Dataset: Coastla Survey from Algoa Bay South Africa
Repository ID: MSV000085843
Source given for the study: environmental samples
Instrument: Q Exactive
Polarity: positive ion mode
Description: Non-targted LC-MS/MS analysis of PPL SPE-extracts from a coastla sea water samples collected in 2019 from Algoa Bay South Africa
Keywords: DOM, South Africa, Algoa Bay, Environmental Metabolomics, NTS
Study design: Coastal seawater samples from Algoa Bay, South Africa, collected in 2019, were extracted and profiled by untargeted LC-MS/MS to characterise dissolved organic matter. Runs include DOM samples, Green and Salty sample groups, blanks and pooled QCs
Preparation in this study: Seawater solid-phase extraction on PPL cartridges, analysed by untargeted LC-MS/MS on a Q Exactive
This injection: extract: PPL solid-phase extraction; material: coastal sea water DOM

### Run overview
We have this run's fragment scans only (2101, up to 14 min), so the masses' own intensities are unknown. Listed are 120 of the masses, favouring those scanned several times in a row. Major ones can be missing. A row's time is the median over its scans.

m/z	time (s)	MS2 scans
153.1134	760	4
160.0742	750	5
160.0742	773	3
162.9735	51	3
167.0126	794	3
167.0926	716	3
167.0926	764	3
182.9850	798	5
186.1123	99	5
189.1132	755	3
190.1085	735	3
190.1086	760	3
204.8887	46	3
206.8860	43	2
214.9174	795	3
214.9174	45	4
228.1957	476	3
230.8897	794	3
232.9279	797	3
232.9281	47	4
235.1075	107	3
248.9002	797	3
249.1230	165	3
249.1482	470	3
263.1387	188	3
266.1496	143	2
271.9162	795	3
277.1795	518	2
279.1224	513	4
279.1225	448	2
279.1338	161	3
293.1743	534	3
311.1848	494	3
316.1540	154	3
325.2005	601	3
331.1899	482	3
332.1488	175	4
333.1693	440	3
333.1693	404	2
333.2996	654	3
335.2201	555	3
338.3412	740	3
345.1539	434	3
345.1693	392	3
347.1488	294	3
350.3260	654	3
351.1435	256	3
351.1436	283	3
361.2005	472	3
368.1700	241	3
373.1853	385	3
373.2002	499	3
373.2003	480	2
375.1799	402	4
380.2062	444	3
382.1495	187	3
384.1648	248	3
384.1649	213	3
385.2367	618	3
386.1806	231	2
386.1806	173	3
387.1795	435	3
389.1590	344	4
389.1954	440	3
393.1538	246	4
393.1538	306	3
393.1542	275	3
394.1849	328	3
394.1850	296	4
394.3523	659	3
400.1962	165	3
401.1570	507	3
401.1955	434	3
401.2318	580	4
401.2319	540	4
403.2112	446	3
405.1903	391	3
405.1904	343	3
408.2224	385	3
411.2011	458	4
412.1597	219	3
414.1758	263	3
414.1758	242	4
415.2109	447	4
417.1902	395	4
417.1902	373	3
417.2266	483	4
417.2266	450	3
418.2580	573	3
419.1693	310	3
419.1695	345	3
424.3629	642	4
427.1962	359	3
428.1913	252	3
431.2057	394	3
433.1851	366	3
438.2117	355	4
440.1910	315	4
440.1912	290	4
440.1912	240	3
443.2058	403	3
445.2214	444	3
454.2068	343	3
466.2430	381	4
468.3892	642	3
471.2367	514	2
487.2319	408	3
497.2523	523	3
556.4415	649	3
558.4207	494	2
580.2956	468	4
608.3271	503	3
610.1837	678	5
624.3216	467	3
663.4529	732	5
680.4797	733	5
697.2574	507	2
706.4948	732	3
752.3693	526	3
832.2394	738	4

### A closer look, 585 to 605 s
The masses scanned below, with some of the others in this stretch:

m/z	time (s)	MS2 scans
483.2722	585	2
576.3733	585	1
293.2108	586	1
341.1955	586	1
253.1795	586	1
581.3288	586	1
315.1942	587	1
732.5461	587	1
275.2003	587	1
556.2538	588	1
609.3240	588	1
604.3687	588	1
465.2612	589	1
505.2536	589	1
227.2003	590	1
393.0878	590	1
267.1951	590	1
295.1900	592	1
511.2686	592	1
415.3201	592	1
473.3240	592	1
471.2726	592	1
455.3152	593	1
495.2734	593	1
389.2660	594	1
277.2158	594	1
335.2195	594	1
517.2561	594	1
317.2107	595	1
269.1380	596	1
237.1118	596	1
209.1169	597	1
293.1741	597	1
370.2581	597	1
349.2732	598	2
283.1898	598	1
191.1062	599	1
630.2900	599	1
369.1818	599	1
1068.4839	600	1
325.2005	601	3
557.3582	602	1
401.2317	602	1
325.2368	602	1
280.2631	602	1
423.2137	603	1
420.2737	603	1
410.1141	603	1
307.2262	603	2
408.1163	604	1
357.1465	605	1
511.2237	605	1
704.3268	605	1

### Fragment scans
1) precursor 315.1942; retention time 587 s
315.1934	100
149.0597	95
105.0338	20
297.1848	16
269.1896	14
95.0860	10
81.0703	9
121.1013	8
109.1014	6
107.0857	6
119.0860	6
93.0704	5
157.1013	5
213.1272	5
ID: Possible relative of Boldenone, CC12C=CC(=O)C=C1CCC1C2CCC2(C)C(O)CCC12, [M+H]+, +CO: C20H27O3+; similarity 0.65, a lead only. Losses from the precursor: H2O to 297.1848, CH2O2 to 269.1896. Small ions: 121.1013 C9H13+, 119.0860 C9H11+, 109.1014 C8H13+, 107.0857 C8H11+, 95.0860 C7H11+, 93.0704 C7H9+, 81.0703 C6H9+.

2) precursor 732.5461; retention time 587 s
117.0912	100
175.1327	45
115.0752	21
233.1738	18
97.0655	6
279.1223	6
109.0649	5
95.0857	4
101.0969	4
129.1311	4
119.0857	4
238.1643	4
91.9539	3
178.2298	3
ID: [M+NH4]+ of C36H74O13, probably PPG (12), CC(O)COC(C)COC(C)COC(C)COC(C)COC(C)COC(C)COC(C)COC(C)COC(C)COC(C)COC(C)CO. Confidence 0.87. Class: Organooxygen compounds.
Peak formulas, by exact mass: 95.0857 = C7H11+ | 97.0655 = C6H9O+ | 101.0969 = C6H13O+ | 109.0649 = C7H9O+ | 115.0752 = C6H11O2+ | 117.0912 = C6H13O2+ | 175.1327 = C9H19O3+ | 279.1223 = C15H19O5+
Ranked candidates for C36H74O13 [M+NH4]+: PPG (12), CC(O)COC(C)COC(C)COC(C)COC(C)COC(C)COC(C)COC(C)COC(C)COC(C)COC(C)COC(C)CO (87%) | other (13%)

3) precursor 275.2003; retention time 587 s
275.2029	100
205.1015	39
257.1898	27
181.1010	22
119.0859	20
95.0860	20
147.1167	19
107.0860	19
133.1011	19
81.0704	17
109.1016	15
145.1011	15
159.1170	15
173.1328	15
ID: Losses from the precursor: H2O to 257.1898. Small ions: 173.1328 C13H17+, 159.1170 C12H15+, 147.1167 C11H15+, 145.1011 C11H13+, 133.1011 C10H13+, 119.0859 C9H11+, 109.1016 C8H13+, 107.0860 C8H11+, 95.0860 C7H11+, 81.0704 C6H9+.

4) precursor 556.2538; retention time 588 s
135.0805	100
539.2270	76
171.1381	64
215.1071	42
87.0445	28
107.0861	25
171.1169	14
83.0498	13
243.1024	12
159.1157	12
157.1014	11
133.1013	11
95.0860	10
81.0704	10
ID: Best ion formula, uncertain: C30H38NO9+. This ion alone may not settle the call. Confidence 0.54.
Peak formulas, by exact mass: 81.0704 = C6H9+ | 83.0498 = C5H7O+ | 87.0445 = C4H7O2+ | 95.0860 = C7H11+ | 107.0861 = C8H11+ | 133.1013 = C10H13+ | 135.0805 = C9H11O+ | 157.1014 = C12H13+ | 171.1169 = C13H15+ | 171.1381 = C10H19O2+ | 215.1071 = C14H15O2+ | 243.1024 = C15H15O3+ | 539.2270 = C30H35O9+ loss of NH3

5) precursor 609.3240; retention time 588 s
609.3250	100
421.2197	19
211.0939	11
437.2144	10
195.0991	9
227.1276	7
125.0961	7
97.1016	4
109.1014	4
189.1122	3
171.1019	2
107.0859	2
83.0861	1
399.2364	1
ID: Best ion formula, uncertain: C30H50NaO11+.
Peak formulas, by exact mass: 83.0861 = C6H11+ | 97.1016 = C7H13+ | 107.0859 = C8H11+ | 109.1014 = C8H13+ | 125.0961 = C8H13O+ | 171.1019 = C9H15O3+ | 189.1122 = C9H17O4+ | 195.0991 = C9H16NaO3+ | 211.0939 = C9H16NaO4+ | 227.1276 = C12H19O4+ | 399.2364 = C19H36NaO7+ | 421.2197 = C21H34NaO7+ | 437.2144 = C21H34NaO8+ | 609.3250 = C30H50NaO11+ precursor

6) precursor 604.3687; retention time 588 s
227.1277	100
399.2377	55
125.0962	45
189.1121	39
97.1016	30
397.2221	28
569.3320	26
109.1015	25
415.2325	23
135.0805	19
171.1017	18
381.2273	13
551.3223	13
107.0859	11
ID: Best ion formula, uncertain: C30H54NO11+.
Peak formulas, by exact mass: 97.1016 = C7H13+ | 107.0859 = C8H11+ | 109.1015 = C8H13+ | 125.0962 = C8H13O+ | 135.0805 = C9H11O+ | 171.1017 = C9H15O3+ | 189.1121 = C9H17O4+ | 227.1277 = C12H19O4+ | 381.2273 = C21H33O6+ | 397.2221 = C21H33O7+ | 399.2377 = C21H35O7+ | 415.2325 = C21H35O8+ | 551.3223 = C30H47O9+ loss of 2 H2O + NH3 | 569.3320 = C30H49O10+ loss of H2O + NH3

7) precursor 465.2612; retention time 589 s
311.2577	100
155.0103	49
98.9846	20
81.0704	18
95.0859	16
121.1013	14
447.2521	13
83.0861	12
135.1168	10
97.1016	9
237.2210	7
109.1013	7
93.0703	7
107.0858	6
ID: Best ion formula, uncertain: C22H42O8P+. Confidence 0.81. Class: Glycerophospholipids.
Peak formulas, by exact mass: 81.0704 = C6H9+ | 83.0861 = C6H11+ | 93.0703 = C7H9+ | 95.0859 = C7H11+ | 97.1016 = C7H13+ | 98.9846 = H4O4P+ | 107.0858 = C8H11+ | 109.1013 = C8H13+ | 121.1013 = C9H13+ | 135.1168 = C10H15+ | 155.0103 = C3H8O5P+ | 237.2210 = C16H29O+ | 311.2577 = C19H35O3+ | 447.2521 = C22H40O7P+ loss of H2O

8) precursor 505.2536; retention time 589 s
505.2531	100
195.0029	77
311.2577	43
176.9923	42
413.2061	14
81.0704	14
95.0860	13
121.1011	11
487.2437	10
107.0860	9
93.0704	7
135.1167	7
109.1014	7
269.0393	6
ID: Lipid LPG 16:1 (C22H43O9P, [M+Na]+); chains and positions are not fixed. Confidence 0.93.
Peak formulas, by exact mass: 81.0704 = C6H9+ | 93.0704 = C7H9+ | 95.0860 = C7H11+ | 107.0860 = C8H11+ | 109.1014 = C8H13+ | 121.1011 = C9H13+ | 135.1167 = C10H15+ | 176.9923 = C3H7NaO5P+ | 195.0029 = C3H9NaO6P+ | 311.2577 = C19H35O3+ | 413.2061 = C19H35NaO6P+ loss of C3H8O3 | 487.2437 = C22H41NaO8P+ loss of H2O | 505.2531 = C22H43NaO9P+ precursor

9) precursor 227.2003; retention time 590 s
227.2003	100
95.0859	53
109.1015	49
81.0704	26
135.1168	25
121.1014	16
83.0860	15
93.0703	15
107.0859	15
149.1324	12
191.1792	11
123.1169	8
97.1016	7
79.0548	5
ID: Ion C14H27O2+, likely [M+H]+ of C14H26O2; structure open. Confidence 0.91.
Peak formulas, by exact mass: 79.0548 = C6H7+ | 81.0704 = C6H9+ | 83.0860 = C6H11+ | 93.0703 = C7H9+ | 95.0859 = C7H11+ | 97.1016 = C7H13+ | 107.0859 = C8H11+ | 109.1015 = C8H13+ | 121.1014 = C9H13+ | 123.1169 = C9H15+ | 149.1324 = C11H17+ | 191.1792 = C14H23+ loss of 2 H2O | 227.2003 = C14H27O2+ precursor
Ranked candidates for C14H26O2 [M+H]+: 14-hydroxytetradec-9-en-2-one, CC(=O)CCCCCCC=CCCCCO (12%) | other (88%)

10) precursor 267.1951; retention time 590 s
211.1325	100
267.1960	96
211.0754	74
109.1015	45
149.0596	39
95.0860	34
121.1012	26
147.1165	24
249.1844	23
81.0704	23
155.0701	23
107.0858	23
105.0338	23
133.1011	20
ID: Ion C16H27O3+, likely [M+H]+ of C16H26O3; structure open. Confidence 0.84.
Peak formulas, by exact mass: 81.0704 = C6H9+ | 95.0860 = C7H11+ | 105.0338 = C7H5O+ | 107.0858 = C8H11+ | 109.1015 = C8H13+ | 121.1012 = C9H13+ | 133.1011 = C10H13+ | 147.1165 = C11H15+ | 155.0701 = C8H11O3+ | 211.1325 = C12H19O3+ loss of C4H8 | 249.1844 = C16H25O2+ loss of H2O | 267.1960 = C16H27O3+ precursor

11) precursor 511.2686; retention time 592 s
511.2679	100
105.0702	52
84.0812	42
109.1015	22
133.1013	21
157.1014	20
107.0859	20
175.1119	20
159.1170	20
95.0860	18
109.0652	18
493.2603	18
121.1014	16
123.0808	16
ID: Losses from the precursor: H2O to 493.2603. Small ions: 159.1170 C12H15+, 157.1014 C12H13+, 133.1013 C10H13+, 123.0808 C8H11O+, 121.1014 C9H13+, 109.1015 C8H13+, 109.0652 C7H9O+, 107.0859 C8H11+, 105.0702 C8H9+, 95.0860 C7H11+, 84.0812 C5H10N+.

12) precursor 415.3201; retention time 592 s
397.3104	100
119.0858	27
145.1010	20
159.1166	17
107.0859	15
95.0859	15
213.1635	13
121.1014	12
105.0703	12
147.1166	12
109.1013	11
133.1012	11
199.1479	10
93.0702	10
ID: Composition C27H43O3+; not identified further. Confidence 1.00. Class: Steroids and steroid derivatives.
Peak formulas, by exact mass: 93.0702 = C7H9+ | 95.0859 = C7H11+ | 105.0703 = C8H9+ | 107.0859 = C8H11+ | 109.1013 = C8H13+ | 119.0858 = C9H11+ | 121.1014 = C9H13+ | 133.1012 = C10H13+ | 145.1010 = C11H13+ | 147.1166 = C11H15+ | 159.1166 = C12H15+ | 199.1479 = C15H19+ | 213.1635 = C16H21+ | 397.3104 = C27H41O2+ loss of H2O

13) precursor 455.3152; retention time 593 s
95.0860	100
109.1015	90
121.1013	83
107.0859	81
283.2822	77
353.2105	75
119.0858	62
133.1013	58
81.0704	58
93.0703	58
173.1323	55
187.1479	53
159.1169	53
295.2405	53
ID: Composition C29H43O4+; not identified further. Confidence 0.98.
Peak formulas, by exact mass: 81.0704 = C6H9+ | 93.0703 = C7H9+ | 95.0860 = C7H11+ | 107.0859 = C8H11+ | 109.1015 = C8H13+ | 119.0858 = C9H11+ | 121.1013 = C9H13+ | 133.1013 = C10H13+ | 159.1169 = C12H15+ | 173.1323 = C13H17+ | 187.1479 = C14H19+

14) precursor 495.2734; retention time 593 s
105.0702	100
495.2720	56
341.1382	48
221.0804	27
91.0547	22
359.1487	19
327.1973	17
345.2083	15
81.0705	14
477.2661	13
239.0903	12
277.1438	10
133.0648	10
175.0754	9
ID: Composition C30H39O6+; not identified further. Confidence 0.97.
Peak formulas, by exact mass: 81.0705 = C6H9+ | 91.0547 = C7H7+ | 105.0702 = C8H9+ | 133.0648 = C9H9O+ | 175.0754 = C11H11O2+ | 221.0804 = C12H13O4+ | 277.1438 = C16H21O4+ | 341.1382 = C20H21O5+ | 359.1487 = C20H23O6+ | 495.2720 = C30H39O6+ precursor

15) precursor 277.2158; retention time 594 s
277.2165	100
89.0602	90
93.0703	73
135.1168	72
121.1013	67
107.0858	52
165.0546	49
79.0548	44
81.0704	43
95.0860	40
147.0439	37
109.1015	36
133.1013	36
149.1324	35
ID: Composition C18H29O2+; not identified further. Confidence 1.00.
Peak formulas, by exact mass: 79.0548 = C6H7+ | 81.0704 = C6H9+ | 93.0703 = C7H9+ | 95.0860 = C7H11+ | 107.0858 = C8H11+ | 109.1015 = C8H13+ | 121.1013 = C9H13+ | 133.1013 = C10H13+ | 135.1168 = C10H15+ | 149.1324 = C11H17+ | 277.2165 = C18H29O2+ precursor

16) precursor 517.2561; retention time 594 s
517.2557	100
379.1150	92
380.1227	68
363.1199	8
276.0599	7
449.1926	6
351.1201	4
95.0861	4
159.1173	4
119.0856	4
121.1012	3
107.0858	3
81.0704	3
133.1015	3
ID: Best ion formula, uncertain: C30H38NaO6+. Confidence 0.58.
Peak formulas, by exact mass: 95.0861 = C7H11+ | 159.1173 = C12H15+ | 351.1201 = C19H20NaO5+ | 363.1199 = C20H20NaO5+ | 379.1150 = C20H20NaO6+ | 380.1227 = C20H21NaO6+• | 517.2557 = C30H38NaO6+ precursor

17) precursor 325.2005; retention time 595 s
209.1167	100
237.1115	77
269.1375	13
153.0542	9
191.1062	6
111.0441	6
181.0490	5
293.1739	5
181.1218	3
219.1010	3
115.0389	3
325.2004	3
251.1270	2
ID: Ion C18H29O5+, likely [M+H]+ of C18H28O5; structure open. Confidence 0.84.
Peak formulas, by exact mass: 111.0441 = C6H7O2+ | 153.0542 = C8H9O3+ | 181.0490 = C9H9O4+ | 191.1062 = C12H15O2+ | 209.1167 = C12H17O3+ | 325.2004 = C18H29O5+ precursor

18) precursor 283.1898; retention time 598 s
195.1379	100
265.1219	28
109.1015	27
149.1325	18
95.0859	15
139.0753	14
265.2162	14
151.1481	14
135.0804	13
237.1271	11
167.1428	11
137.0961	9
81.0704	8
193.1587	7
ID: Ion C16H27O4+, likely [M+H]+ of C16H26O4; structure open. Confidence 0.92.
Peak formulas, by exact mass: 81.0704 = C6H9+ | 95.0859 = C7H11+ | 109.1015 = C8H13+ | 135.0804 = C9H11O+ | 137.0961 = C9H13O+ | 139.0753 = C8H11O2+ | 149.1325 = C11H17+ | 151.1481 = C11H19+ | 167.1428 = C11H19O+ | 193.1587 = C13H21O+ loss of C3H6O3 | 195.1379 = C12H19O2+ loss of C4H8O2

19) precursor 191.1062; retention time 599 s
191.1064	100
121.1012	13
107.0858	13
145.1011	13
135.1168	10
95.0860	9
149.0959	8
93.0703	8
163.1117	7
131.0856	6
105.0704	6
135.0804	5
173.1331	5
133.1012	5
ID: Composition C12H15O2+; not identified further. Confidence 1.00.
Peak formulas, by exact mass: 93.0703 = C7H9+ loss of C5H6O2 | 95.0860 = C7H11+ loss of C5H4O2 | 105.0704 = C8H9+ loss of C4H6O2 | 107.0858 = C8H11+ loss of C4H4O2 | 121.1012 = C9H13+ loss of C3H2O2 | 131.0856 = C10H11+ loss of C2H4O2 | 133.1012 = C10H13+ loss of C2H2O2 | 135.0804 = C9H11O+ loss of C3H4O | 135.1168 = C10H15+ loss of C2O2 | 145.1011 = C11H13+ loss of CH2O2 | 149.0959 = C10H13O+ loss of C2H2O | 163.1117 = C11H15O+ loss of CO | 191.1064 = C12H15O2+ precursor

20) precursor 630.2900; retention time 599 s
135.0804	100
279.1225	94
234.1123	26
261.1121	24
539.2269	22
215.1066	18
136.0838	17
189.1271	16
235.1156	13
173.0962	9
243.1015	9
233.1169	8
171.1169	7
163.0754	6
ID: Losses from the precursor: C3H9NO2 to 539.2269. Small ions: 171.1169 C13H15+, 135.0804 C9H11O+.

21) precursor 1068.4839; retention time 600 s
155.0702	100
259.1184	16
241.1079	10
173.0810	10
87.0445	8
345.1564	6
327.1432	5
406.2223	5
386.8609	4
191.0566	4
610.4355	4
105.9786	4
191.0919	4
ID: Ion C48H78NO25+, likely [M+NH4]+ of C48H74O25; structure open. Confidence 0.89. Class: Carboxylic acids and derivatives.
Peak formulas, by exact mass: 87.0445 = C4H7O2+ | 155.0702 = C8H11O3+ | 173.0810 = C8H13O4+ | 241.1079 = C12H17O5+ | 259.1184 = C12H19O6+ | 406.2223 = C22H32NO6+
Ranked candidates for C48H74O25 [M+NH4]+: CC(O)CC(=O)OC(C)CC(=O)OC(C)CC(=O)OC(C)CC(=O)OC(C)CC(=O)OC(C)CC(=O)OC(C)CC(=O)OC(C)CC(=O)OC(C)CC(=O)OC(C)CC(=O)OC(C)CC(=O)OC(C)CC(=O)O (in silico) (21%) | other (79%)

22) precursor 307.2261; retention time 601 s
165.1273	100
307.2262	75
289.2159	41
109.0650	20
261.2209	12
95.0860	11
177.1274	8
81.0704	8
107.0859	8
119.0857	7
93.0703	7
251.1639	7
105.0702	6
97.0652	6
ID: Composition C19H31O3+; not identified further. Confidence 1.00.
Peak formulas, by exact mass: 81.0704 = C6H9+ | 93.0703 = C7H9+ | 95.0860 = C7H11+ | 97.0652 = C6H9O+ | 105.0702 = C8H9+ | 107.0859 = C8H11+ | 109.0650 = C7H9O+ | 119.0857 = C9H11+ | 165.1273 = C11H17O+ | 177.1274 = C12H17O+ | 251.1639 = C15H23O3+ loss of C4H8 | 261.2209 = C18H29O+ loss of CH2O2 | 289.2159 = C19H29O2+ loss of H2O | 307.2262 = C19H31O3+ precursor

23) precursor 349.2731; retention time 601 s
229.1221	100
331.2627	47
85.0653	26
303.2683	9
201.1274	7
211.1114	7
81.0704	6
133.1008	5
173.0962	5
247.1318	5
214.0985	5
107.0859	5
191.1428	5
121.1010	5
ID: Composition C22H37O3+; not identified further. Some main peaks are unassigned, so the spectrum may be mixed.

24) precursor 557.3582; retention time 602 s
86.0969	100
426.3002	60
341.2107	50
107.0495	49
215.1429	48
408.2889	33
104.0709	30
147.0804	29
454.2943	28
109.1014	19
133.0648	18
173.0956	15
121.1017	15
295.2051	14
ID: Best ion formula, uncertain: C32H49N2O6+. This ion alone may not settle the call. Confidence 0.62.
Peak formulas, by exact mass: 86.0969 = C5H12N+ | 104.0709 = C4H10NO2+ | 107.0495 = C7H7O+ | 109.1014 = C8H13+ | 121.1017 = C9H13+ | 133.0648 = C9H9O+ | 147.0804 = C10H11O+ | 173.0956 = C12H13O+ | 215.1429 = C15H19O+ | 408.2889 = C24H40O5+• | 426.3002 = C27H40NO3+

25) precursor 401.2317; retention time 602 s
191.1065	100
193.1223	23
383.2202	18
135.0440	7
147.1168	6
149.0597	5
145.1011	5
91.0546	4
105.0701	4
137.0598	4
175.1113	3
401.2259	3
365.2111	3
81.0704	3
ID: Composition C24H33O5+; not identified further. Confidence 0.99.
Peak formulas, by exact mass: 91.0546 = C7H7+ | 135.0440 = C8H7O2+ | 145.1011 = C11H13+ | 147.1168 = C11H15+ | 149.0597 = C9H9O2+ | 191.1065 = C12H15O2+ | 193.1223 = C12H17O2+

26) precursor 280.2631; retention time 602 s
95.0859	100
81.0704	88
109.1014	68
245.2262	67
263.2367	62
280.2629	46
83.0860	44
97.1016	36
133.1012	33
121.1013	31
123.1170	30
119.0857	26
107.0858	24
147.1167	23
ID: Composition C18H34NO+; not identified further. Confidence 0.99. Class: Fatty Acyls.
Peak formulas, by exact mass: 81.0704 = C6H9+ | 83.0860 = C6H11+ | 95.0859 = C7H11+ | 97.1016 = C7H13+ | 107.0858 = C8H11+ | 109.1014 = C8H13+ | 119.0857 = C9H11+ | 121.1013 = C9H13+ | 123.1170 = C9H15+ | 133.1012 = C10H13+ | 147.1167 = C11H15+ | 245.2262 = C18H29+ loss of H2O + NH3 | 263.2367 = C18H31O+ loss of NH3 | 280.2629 = C18H34NO+ precursor

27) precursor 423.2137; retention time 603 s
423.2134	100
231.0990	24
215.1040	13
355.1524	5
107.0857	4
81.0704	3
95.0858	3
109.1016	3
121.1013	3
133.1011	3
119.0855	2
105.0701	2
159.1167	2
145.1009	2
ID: Best ion formula, uncertain: C24H32NaO5+. Confidence 0.81.
Peak formulas, by exact mass: 81.0704 = C6H9+ | 95.0858 = C7H11+ | 105.0701 = C8H9+ | 107.0857 = C8H11+ | 109.1016 = C8H13+ | 119.0855 = C9H11+ | 121.1013 = C9H13+ | 133.1011 = C10H13+ | 145.1009 = C11H13+ | 159.1167 = C12H15+ | 215.1040 = C12H16NaO2+ | 231.0990 = C12H16NaO3+ | 355.1524 = C19H24NaO5+ loss of C5H8 | 423.2134 = C24H32NaO5+ precursor

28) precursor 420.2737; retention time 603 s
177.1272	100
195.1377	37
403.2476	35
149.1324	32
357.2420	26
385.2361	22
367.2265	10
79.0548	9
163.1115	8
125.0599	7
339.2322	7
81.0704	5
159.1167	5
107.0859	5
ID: Ion C24H38NO5+, likely [M+NH4]+ of C24H34O5; structure open. Confidence 1.00.
Peak formulas, by exact mass: 79.0548 = C6H7+ | 81.0704 = C6H9+ | 107.0859 = C8H11+ | 125.0599 = C7H9O2+ | 149.1324 = C11H17+ | 159.1167 = C12H15+ | 163.1115 = C11H15O+ | 177.1272 = C12H17O+ | 195.1377 = C12H19O2+ | 339.2322 = C23H31O2+ | 357.2420 = C23H33O3+ loss of CH5NO2 | 367.2265 = C24H31O3+ loss of 2 H2O + NH3 | 403.2476 = C24H35O5+ loss of NH3
Ranked candidates for C24H34O5 [M+NH4]+: Dehydrocholic acid, CC(CCC(=O)O)C1CCC2C3C(=O)CC4CC(=O)CCC4(C)C3CC(=O)C12C (12%) | other (88%)

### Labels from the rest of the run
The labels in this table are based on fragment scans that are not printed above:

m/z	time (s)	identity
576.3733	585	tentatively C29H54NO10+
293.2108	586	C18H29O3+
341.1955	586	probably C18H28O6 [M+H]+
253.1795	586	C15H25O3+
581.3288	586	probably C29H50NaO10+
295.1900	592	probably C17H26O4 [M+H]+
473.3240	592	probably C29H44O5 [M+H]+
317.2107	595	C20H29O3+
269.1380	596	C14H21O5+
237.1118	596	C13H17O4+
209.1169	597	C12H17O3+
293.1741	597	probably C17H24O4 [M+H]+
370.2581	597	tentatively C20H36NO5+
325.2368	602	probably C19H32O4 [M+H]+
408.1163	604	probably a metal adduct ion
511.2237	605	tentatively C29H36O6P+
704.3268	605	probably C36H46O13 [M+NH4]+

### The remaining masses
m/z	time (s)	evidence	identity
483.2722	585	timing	probably [M+H]+ of the molecule that gives 505.2536 (LPG 16:1)
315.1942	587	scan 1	no label
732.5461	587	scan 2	likely PPG (12), C36H74O13 [M+NH4]+, usually a lab contaminant
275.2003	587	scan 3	no label
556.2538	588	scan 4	tentatively C30H38NO9+
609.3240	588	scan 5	tentatively C30H50NaO11+
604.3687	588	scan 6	tentatively C30H54NO11+
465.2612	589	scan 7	tentatively C22H42O8P+
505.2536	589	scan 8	LPG 16:1, C22H43O9P [M+Na]+
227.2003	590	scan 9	probably C14H26O2 [M+H]+
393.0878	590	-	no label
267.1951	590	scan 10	probably C16H26O3 [M+H]+
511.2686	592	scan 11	no label
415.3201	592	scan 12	C27H43O3+
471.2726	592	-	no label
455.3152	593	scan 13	C29H43O4+
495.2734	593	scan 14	C30H39O6+
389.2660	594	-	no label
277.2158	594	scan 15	C18H29O2+
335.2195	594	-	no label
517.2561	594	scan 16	tentatively C30H38NaO6+
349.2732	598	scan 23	probably C22H37O3+ (the spectrum may be mixed)
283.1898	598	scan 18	probably C16H26O4 [M+H]+
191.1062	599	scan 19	C12H15O2+
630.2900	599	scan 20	no label
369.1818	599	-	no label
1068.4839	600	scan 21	probably C48H74O25 [M+NH4]+
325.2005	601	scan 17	probably C18H28O5 [M+H]+
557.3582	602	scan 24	tentatively C32H49N2O6+
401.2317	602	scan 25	C24H33O5+
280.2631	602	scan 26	C18H34NO+
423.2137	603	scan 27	tentatively C24H32NaO5+
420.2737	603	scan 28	probably C24H34O5 [M+NH4]+
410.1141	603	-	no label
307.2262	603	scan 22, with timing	probably [M+H-H2O]+ of the molecule that gives 325.2368 (C19H32O4)
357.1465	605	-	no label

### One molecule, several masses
- At 589 s, 2 masses probably come from one molecule, LPG 16:1 (C22H43O9P): 505.2536 [M+Na]+ and 483.2722 [M+H]+.
- At 602 s, 2 masses probably come from one molecule, C19H32O4: 325.2368 [M+H]+ and 307.2262 [M+H-H2O]+.